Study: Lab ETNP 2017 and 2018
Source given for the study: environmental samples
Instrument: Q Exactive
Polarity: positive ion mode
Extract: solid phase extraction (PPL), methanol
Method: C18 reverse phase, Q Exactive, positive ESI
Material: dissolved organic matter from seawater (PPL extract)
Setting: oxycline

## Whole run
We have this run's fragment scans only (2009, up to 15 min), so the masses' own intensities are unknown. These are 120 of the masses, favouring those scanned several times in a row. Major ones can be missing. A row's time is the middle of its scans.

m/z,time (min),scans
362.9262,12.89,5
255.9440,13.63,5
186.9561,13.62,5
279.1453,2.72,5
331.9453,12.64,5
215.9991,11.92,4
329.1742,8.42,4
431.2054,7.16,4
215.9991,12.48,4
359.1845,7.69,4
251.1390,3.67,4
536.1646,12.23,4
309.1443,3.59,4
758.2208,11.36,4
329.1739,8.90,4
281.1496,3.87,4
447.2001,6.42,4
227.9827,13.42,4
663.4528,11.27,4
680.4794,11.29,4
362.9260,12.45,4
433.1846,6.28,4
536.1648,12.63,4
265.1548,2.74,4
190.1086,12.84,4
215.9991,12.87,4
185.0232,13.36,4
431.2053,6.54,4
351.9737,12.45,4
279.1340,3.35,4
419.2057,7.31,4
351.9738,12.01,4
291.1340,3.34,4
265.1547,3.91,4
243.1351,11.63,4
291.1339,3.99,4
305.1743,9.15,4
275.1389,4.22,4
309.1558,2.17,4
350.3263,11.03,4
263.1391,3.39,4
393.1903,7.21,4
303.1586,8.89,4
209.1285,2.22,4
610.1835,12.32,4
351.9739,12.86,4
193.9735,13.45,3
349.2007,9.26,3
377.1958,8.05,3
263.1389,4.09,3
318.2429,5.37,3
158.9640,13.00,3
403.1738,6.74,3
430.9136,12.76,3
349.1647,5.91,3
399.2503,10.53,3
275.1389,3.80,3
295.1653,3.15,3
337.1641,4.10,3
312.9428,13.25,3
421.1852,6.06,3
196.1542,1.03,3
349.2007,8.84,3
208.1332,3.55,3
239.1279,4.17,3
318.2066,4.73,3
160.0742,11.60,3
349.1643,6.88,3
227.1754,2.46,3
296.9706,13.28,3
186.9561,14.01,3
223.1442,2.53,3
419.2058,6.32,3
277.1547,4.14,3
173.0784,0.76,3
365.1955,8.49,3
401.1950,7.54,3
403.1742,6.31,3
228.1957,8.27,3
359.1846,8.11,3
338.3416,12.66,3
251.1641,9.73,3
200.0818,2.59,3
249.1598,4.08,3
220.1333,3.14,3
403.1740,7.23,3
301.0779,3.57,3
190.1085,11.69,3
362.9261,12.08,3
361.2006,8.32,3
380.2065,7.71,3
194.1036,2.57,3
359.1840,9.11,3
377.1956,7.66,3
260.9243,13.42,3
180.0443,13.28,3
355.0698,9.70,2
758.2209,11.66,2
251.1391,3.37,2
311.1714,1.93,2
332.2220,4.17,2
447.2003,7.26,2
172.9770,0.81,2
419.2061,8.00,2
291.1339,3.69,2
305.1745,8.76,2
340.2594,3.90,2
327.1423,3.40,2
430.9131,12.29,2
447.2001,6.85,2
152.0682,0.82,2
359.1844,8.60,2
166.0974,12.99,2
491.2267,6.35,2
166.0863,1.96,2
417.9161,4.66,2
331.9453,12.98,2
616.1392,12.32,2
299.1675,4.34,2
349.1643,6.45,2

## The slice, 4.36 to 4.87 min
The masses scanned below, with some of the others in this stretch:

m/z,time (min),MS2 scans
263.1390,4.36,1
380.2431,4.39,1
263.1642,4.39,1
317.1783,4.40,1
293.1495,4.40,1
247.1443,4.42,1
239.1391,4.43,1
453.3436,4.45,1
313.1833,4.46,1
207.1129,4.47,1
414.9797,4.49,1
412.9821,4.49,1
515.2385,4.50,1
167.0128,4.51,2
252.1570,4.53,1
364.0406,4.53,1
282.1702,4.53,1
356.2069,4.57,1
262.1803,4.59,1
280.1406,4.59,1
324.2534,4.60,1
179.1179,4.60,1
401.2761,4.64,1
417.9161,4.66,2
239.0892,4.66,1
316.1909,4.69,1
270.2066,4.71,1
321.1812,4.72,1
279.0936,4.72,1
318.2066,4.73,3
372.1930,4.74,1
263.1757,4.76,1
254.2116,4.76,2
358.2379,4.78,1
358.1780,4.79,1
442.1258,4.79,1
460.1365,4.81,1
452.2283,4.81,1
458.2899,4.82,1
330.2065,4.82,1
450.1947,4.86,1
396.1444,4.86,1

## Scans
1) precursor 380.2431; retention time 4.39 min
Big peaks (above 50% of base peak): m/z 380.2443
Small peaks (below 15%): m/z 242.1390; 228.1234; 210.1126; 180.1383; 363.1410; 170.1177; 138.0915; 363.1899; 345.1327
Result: Tentative composition C21H34NO5+.
Peaks:
m/z 138.0915 C8H12NO+
m/z 170.1177 C9H16NO2+
m/z 180.1383 C11H18NO+
m/z 210.1126 C11H16NO3+
m/z 228.1234 C11H18NO4+
m/z 242.1390 C12H20NO4+
m/z 380.2443 C21H34NO5+ precursor

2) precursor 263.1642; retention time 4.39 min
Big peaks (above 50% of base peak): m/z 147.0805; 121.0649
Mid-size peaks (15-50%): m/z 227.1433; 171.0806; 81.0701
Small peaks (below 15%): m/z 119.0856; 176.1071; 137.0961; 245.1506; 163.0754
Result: C16H23O3+; most likely C16H22O3 as [M+H]+. No structure assigned.
Peaks:
m/z 81.0701 C6H9+
m/z 119.0856 C9H11+
m/z 121.0649 C8H9O+
m/z 137.0961 C9H13O+
m/z 147.0805 C10H11O+
m/z 163.0754 C10H11O2+
m/z 227.1433 C16H19O+

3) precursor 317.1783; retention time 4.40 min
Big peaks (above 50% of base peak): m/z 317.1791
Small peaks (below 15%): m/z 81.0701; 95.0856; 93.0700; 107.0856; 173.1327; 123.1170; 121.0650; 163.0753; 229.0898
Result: Low-mass fragments fit 173.1327 C13H17+, 123.1170 C9H15+, 107.0856 C8H11+, 95.0856 C7H11+, 93.0700 C7H9+, 81.0701 C6H9+. Formula candidates: C16H29O4S+ 0.44.

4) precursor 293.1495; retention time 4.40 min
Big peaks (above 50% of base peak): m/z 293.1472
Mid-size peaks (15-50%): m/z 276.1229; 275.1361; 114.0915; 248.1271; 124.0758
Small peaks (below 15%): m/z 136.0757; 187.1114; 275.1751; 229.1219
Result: Losses from the precursor: NH3 to 276.1229, CH3NO to 248.1271. Low-mass fragments fit 136.0757 C8H10NO+, 124.0758 C7H10NO+, 114.0915 C6H12NO+. Often a marker: 136.0757 (tyrosine immonium); isomers are possible.

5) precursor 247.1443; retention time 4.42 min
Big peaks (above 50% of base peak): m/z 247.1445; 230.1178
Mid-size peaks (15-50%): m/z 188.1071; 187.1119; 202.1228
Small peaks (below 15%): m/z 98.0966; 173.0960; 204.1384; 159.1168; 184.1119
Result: Ion formula C14H19N2O2+; adduct and structure open.
Peaks:
m/z 98.0966 C6H12N+
m/z 159.1168 C12H15+
m/z 173.0960 C12H13O+
m/z 184.1119 C13H14N+
m/z 187.1119 C13H15O+
m/z 188.1071 C12H14NO+
m/z 202.1228 C13H16NO+
m/z 204.1384 C13H18NO+
m/z 230.1178 C14H16NO2+
m/z 247.1445 C14H19N2O2+ precursor

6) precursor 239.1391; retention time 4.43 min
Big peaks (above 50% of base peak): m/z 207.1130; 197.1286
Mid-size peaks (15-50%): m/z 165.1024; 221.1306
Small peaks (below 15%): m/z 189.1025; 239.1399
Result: C12H19N2O3+; most likely C12H18N2O3 as [M+H]+. No structure assigned.
Peaks:
m/z 165.1024 C9H13N2O+
m/z 189.1025 C11H13N2O+
m/z 197.1286 C10H17N2O2+
m/z 207.1130 C11H15N2O2+
m/z 239.1399 C12H19N2O3+ precursor

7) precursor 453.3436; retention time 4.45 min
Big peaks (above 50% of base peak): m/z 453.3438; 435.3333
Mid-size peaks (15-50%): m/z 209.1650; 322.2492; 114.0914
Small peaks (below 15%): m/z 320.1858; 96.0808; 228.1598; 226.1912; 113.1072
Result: Ion formula C24H45N4O4+; adduct and structure open. Likely class: Lactams.
Peaks:
m/z 96.0808 C6H10N+
m/z 113.1072 C6H13N2+
m/z 114.0914 C6H12NO+
m/z 209.1650 C12H21N2O+
m/z 226.1912 C12H24N3O+
m/z 228.1598 C12H22NO3+
m/z 322.2492 C18H32N3O2+
m/z 435.3333 C24H43N4O3+
m/z 453.3438 C24H45N4O4+ precursor

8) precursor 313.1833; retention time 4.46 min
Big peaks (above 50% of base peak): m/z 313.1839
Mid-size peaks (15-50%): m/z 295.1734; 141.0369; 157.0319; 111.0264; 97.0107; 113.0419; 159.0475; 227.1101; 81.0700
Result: Tentative composition C17H29O3S+.
Peaks:
m/z 81.0700 C6H9+
m/z 97.0107 C5H5S+
m/z 111.0264 C6H7S+
m/z 113.0419 C6H9S+
m/z 141.0369 C7H9OS+
m/z 157.0319 C7H9O2S+
m/z 159.0475 C7H11O2S+
m/z 227.1101 C12H19O2S+
m/z 295.1734 C17H27O2S+
m/z 313.1839 C17H29O3S+ precursor

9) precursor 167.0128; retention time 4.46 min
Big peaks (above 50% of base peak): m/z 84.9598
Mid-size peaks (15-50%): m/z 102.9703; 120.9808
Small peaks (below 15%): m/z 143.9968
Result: Reads as inorganic or metal-containing ion.

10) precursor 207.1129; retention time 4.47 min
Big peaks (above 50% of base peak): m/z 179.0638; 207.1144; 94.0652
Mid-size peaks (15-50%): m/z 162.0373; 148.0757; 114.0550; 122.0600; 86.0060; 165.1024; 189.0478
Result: C11H15N2O2+; most likely C11H14N2O2 as [M+H]+. No structure assigned.

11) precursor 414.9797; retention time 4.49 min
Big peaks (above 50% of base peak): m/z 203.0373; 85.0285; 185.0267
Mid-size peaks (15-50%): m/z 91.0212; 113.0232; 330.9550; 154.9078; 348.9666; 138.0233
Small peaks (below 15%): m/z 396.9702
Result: Losses from the precursor: H2O to 396.9702. Low-mass fragments fit 113.0232 C5H5O3+, 85.0285 C4H5O2+. Formula candidates: C17H13Cl2O6S+ 0.11.

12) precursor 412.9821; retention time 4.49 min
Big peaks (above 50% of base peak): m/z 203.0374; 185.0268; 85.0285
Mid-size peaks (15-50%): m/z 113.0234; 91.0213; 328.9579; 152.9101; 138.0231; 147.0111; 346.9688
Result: Reads as metal adduct ion.

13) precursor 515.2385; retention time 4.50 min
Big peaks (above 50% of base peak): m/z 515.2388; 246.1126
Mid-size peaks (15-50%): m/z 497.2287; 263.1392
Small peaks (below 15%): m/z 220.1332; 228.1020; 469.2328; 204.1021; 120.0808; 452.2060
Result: C27H35N2O8+; most likely C27H34N2O8 as [M+H]+. No structure assigned.
Peaks:
m/z 120.0808 C8H10N+
m/z 204.1021 C12H14NO2+
m/z 220.1332 C13H18NO2+
m/z 228.1020 C14H14NO2+
m/z 246.1126 C14H16NO3+
m/z 263.1392 C14H19N2O3+
m/z 452.2060 C26H30NO6+
m/z 469.2328 C26H33N2O6+
m/z 497.2287 C27H33N2O7+
m/z 515.2388 C27H35N2O8+ precursor

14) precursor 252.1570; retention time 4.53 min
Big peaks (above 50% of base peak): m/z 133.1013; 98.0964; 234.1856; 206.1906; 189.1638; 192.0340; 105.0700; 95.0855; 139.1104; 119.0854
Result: Low-mass fragments fit 98.0964 C6H12N+, 95.0855 C7H11+.

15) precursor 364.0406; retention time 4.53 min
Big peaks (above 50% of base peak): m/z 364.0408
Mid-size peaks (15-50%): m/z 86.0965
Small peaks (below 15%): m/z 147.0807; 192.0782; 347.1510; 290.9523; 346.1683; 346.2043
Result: Low-mass fragments fit 86.0965 C5H12N+. Often a marker: 86.0965 (leucine or isoleucine immonium); isomers are possible. Formula candidates: C10H16NNaO10P+ 0.17.

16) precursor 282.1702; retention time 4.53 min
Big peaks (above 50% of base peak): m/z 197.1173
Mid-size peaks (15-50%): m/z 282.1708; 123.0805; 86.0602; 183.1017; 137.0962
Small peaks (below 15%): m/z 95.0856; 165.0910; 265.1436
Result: Ion formula C15H24NO4+; adduct and structure open.
Peaks:
m/z 86.0602 C4H8NO+
m/z 95.0856 C7H11+
m/z 123.0805 C8H11O+
m/z 137.0962 C9H13O+
m/z 165.0910 C10H13O2+
m/z 183.1017 C10H15O3+
m/z 197.1173 C11H17O3+
m/z 265.1436 C15H21O4+
m/z 282.1708 C15H24NO4+ precursor

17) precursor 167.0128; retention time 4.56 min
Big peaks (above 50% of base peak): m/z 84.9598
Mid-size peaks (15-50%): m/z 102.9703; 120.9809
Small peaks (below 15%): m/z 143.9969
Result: Reads as inorganic or metal-containing ion.

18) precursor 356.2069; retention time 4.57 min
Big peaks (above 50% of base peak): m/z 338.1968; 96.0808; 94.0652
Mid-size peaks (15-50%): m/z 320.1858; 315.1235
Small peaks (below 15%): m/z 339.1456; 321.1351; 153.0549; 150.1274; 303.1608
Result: Ion formula C18H30NO6+; adduct and structure open.
Peaks:
m/z 94.0652 C6H8N+
m/z 96.0808 C6H10N+
m/z 150.1274 C10H16N+
m/z 153.0549 C8H9O3+
m/z 320.1858 C18H26NO4+
m/z 338.1968 C18H28NO5+

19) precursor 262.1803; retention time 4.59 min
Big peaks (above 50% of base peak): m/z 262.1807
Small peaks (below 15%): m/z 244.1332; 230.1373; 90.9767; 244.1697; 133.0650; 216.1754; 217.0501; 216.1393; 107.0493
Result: Tentative composition C16H24NO2+.

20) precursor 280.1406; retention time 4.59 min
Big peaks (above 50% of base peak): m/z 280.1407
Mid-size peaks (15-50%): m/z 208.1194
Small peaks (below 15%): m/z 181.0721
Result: Not annotated.

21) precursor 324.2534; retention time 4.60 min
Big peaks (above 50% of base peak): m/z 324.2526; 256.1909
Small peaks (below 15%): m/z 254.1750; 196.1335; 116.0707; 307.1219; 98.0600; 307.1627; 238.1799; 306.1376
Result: Tentative composition C19H34NO3+.
Peaks:
m/z 98.0600 C5H8NO+
m/z 116.0707 C5H10NO2+
m/z 196.1335 C11H18NO2+
m/z 238.1799 C14H24NO2+
m/z 254.1750 C14H24NO3+
m/z 256.1909 C14H26NO3+
m/z 324.2526 C19H34NO3+ precursor

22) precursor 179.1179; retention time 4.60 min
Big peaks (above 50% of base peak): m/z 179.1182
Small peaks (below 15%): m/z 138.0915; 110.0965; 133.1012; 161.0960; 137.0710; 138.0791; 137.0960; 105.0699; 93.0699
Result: Ion formula C10H15N2O+; adduct and structure open.
Peaks:
m/z 93.0699 C7H9+
m/z 105.0699 C8H9+
m/z 110.0965 C7H12N+
m/z 137.0710 C7H9N2O+
m/z 137.0960 C9H13O+
m/z 138.0791 C7H10N2O+•
m/z 138.0915 C8H12NO+
m/z 179.1182 C10H15N2O+ precursor

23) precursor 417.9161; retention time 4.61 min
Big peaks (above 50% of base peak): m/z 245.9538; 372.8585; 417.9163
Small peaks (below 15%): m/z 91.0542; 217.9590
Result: Reads as inorganic or metal-containing ion.

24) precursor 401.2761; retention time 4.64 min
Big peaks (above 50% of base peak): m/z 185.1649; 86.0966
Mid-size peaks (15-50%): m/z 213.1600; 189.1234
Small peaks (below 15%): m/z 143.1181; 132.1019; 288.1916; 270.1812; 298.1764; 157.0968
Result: C19H37N4O5+; most likely C19H36N4O5 as [M+H]+. No structure assigned. Likely class: Polypeptides.
Peaks:
m/z 86.0966 C5H12N+
m/z 132.1019 C6H14NO2+
m/z 143.1181 C7H15N2O+
m/z 157.0968 C7H13N2O2+
m/z 185.1649 C10H21N2O+
m/z 189.1234 C8H17N2O3+
m/z 213.1600 C11H21N2O2+
m/z 270.1812 C13H24N3O3+
m/z 288.1916 C13H26N3O4+
m/z 298.1764 C14H24N3O4+

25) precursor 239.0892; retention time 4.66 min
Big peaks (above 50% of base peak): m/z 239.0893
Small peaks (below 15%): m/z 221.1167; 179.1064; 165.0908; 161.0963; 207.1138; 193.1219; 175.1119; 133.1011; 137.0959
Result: C10H16NaO5+; most likely C10H16O5 as [M+Na]+. No structure assigned. This scan alone may not settle the call.
Peaks:
m/z 137.0959 C9H13O+
m/z 165.0908 C10H13O2+
m/z 239.0893 C10H16NaO5+ precursor

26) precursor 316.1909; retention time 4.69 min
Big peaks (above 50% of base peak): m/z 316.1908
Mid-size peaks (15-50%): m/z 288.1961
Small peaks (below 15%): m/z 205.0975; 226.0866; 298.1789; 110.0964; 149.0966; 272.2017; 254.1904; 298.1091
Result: Losses from the precursor: CO to 288.1961, CO2 to 272.2017. Low-mass fragments fit 149.0966 C10H13O+, 110.0964 C7H12N+.

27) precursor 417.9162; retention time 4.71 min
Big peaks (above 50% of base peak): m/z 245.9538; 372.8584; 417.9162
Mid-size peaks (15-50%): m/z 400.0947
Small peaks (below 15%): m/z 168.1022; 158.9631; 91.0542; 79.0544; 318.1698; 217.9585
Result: Reads as inorganic or metal-containing ion.

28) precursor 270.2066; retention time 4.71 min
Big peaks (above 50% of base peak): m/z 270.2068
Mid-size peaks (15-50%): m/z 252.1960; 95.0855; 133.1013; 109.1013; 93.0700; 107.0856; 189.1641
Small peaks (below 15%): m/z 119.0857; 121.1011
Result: Ion formula C15H28NO3+; adduct and structure open.
Peaks:
m/z 93.0700 C7H9+
m/z 95.0855 C7H11+
m/z 107.0856 C8H11+
m/z 109.1013 C8H13+
m/z 119.0857 C9H11+
m/z 121.1011 C9H13+
m/z 133.1013 C10H13+
m/z 189.1641 C14H21+
m/z 252.1960 C15H26NO2+
m/z 270.2068 C15H28NO3+ precursor

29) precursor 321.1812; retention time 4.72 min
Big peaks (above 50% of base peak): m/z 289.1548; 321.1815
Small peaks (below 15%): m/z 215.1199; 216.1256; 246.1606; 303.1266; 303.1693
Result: Tentative composition C17H25N2O4+.
Peaks:
m/z 289.1548 C16H21N2O3+
m/z 303.1693 C17H23N2O3+
m/z 321.1815 C17H25N2O4+ precursor

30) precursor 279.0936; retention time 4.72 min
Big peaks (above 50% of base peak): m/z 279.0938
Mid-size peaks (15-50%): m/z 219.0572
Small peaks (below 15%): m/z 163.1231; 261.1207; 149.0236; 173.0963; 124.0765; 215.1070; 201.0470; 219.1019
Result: Tentative composition C18H16OP+. This scan alone may not settle the call.

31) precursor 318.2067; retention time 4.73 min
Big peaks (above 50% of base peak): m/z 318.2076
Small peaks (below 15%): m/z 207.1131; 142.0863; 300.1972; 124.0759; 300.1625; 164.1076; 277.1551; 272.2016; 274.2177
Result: Tentative composition C19H28NO3+.

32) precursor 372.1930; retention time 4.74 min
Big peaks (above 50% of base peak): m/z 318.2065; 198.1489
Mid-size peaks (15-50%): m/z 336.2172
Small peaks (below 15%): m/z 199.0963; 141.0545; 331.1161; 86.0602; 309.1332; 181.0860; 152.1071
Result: Losses from the precursor: HCl to 336.2172. Low-mass fragments fit 152.1071 C9H14NO+, 141.0545 C7H9O3+, 86.0602 C4H8NO+.

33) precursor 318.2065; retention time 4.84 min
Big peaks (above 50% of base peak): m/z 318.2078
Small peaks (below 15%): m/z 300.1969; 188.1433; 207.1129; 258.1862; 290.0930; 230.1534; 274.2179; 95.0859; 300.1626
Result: Ion formula C19H28NO3+; adduct and structure open.
Peaks:
m/z 95.0859 C7H11+
m/z 188.1433 C13H18N+
m/z 230.1534 C15H20NO+
m/z 258.1862 C17H24NO+
m/z 300.1969 C19H26NO2+
m/z 318.2078 C19H28NO3+ precursor

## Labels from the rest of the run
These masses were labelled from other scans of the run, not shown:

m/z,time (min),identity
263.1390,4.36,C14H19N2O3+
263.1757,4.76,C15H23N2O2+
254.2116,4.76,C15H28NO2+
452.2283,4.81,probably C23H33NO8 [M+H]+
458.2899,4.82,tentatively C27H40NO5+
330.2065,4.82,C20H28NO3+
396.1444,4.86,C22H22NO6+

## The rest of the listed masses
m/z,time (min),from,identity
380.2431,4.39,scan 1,tentatively C21H34NO5+
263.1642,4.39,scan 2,probably C16H22O3 [M+H]+
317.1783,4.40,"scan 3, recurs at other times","unknown (perhaps background, or a peak's tail)"
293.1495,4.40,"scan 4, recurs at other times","unknown (perhaps background, or a peak's tail)"
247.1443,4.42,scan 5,C14H19N2O2+
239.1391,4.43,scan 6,probably C12H18N2O3 [M+H]+
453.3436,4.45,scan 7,C24H45N4O4+
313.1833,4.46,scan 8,tentatively C17H29O3S+
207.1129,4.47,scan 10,probably C11H14N2O2 [M+H]+
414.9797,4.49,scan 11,unknown
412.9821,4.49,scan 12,probably a metal adduct ion
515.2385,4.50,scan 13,probably C27H34N2O8 [M+H]+
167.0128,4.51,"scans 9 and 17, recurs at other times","probably an inorganic or metal-containing ion (perhaps background, or a peak's tail)"
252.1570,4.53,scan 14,unknown
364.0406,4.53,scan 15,unknown
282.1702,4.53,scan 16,C15H24NO4+
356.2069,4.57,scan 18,C18H30NO6+
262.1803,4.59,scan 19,tentatively C16H24NO2+
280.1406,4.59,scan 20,unknown
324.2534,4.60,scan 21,tentatively C19H34NO3+
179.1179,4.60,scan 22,C10H15N2O+
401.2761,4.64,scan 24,probably C19H36N4O5 [M+H]+
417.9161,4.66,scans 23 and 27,probably an inorganic or metal-containing ion
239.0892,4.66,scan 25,probably C10H16O5 [M+Na]+
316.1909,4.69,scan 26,unknown
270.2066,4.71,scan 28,C15H28NO3+
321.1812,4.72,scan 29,tentatively C17H25N2O4+
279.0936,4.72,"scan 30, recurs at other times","tentatively C18H16OP+ (perhaps background, or a peak's tail)"
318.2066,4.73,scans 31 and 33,tentatively C19H28NO3+
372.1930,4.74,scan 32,unknown
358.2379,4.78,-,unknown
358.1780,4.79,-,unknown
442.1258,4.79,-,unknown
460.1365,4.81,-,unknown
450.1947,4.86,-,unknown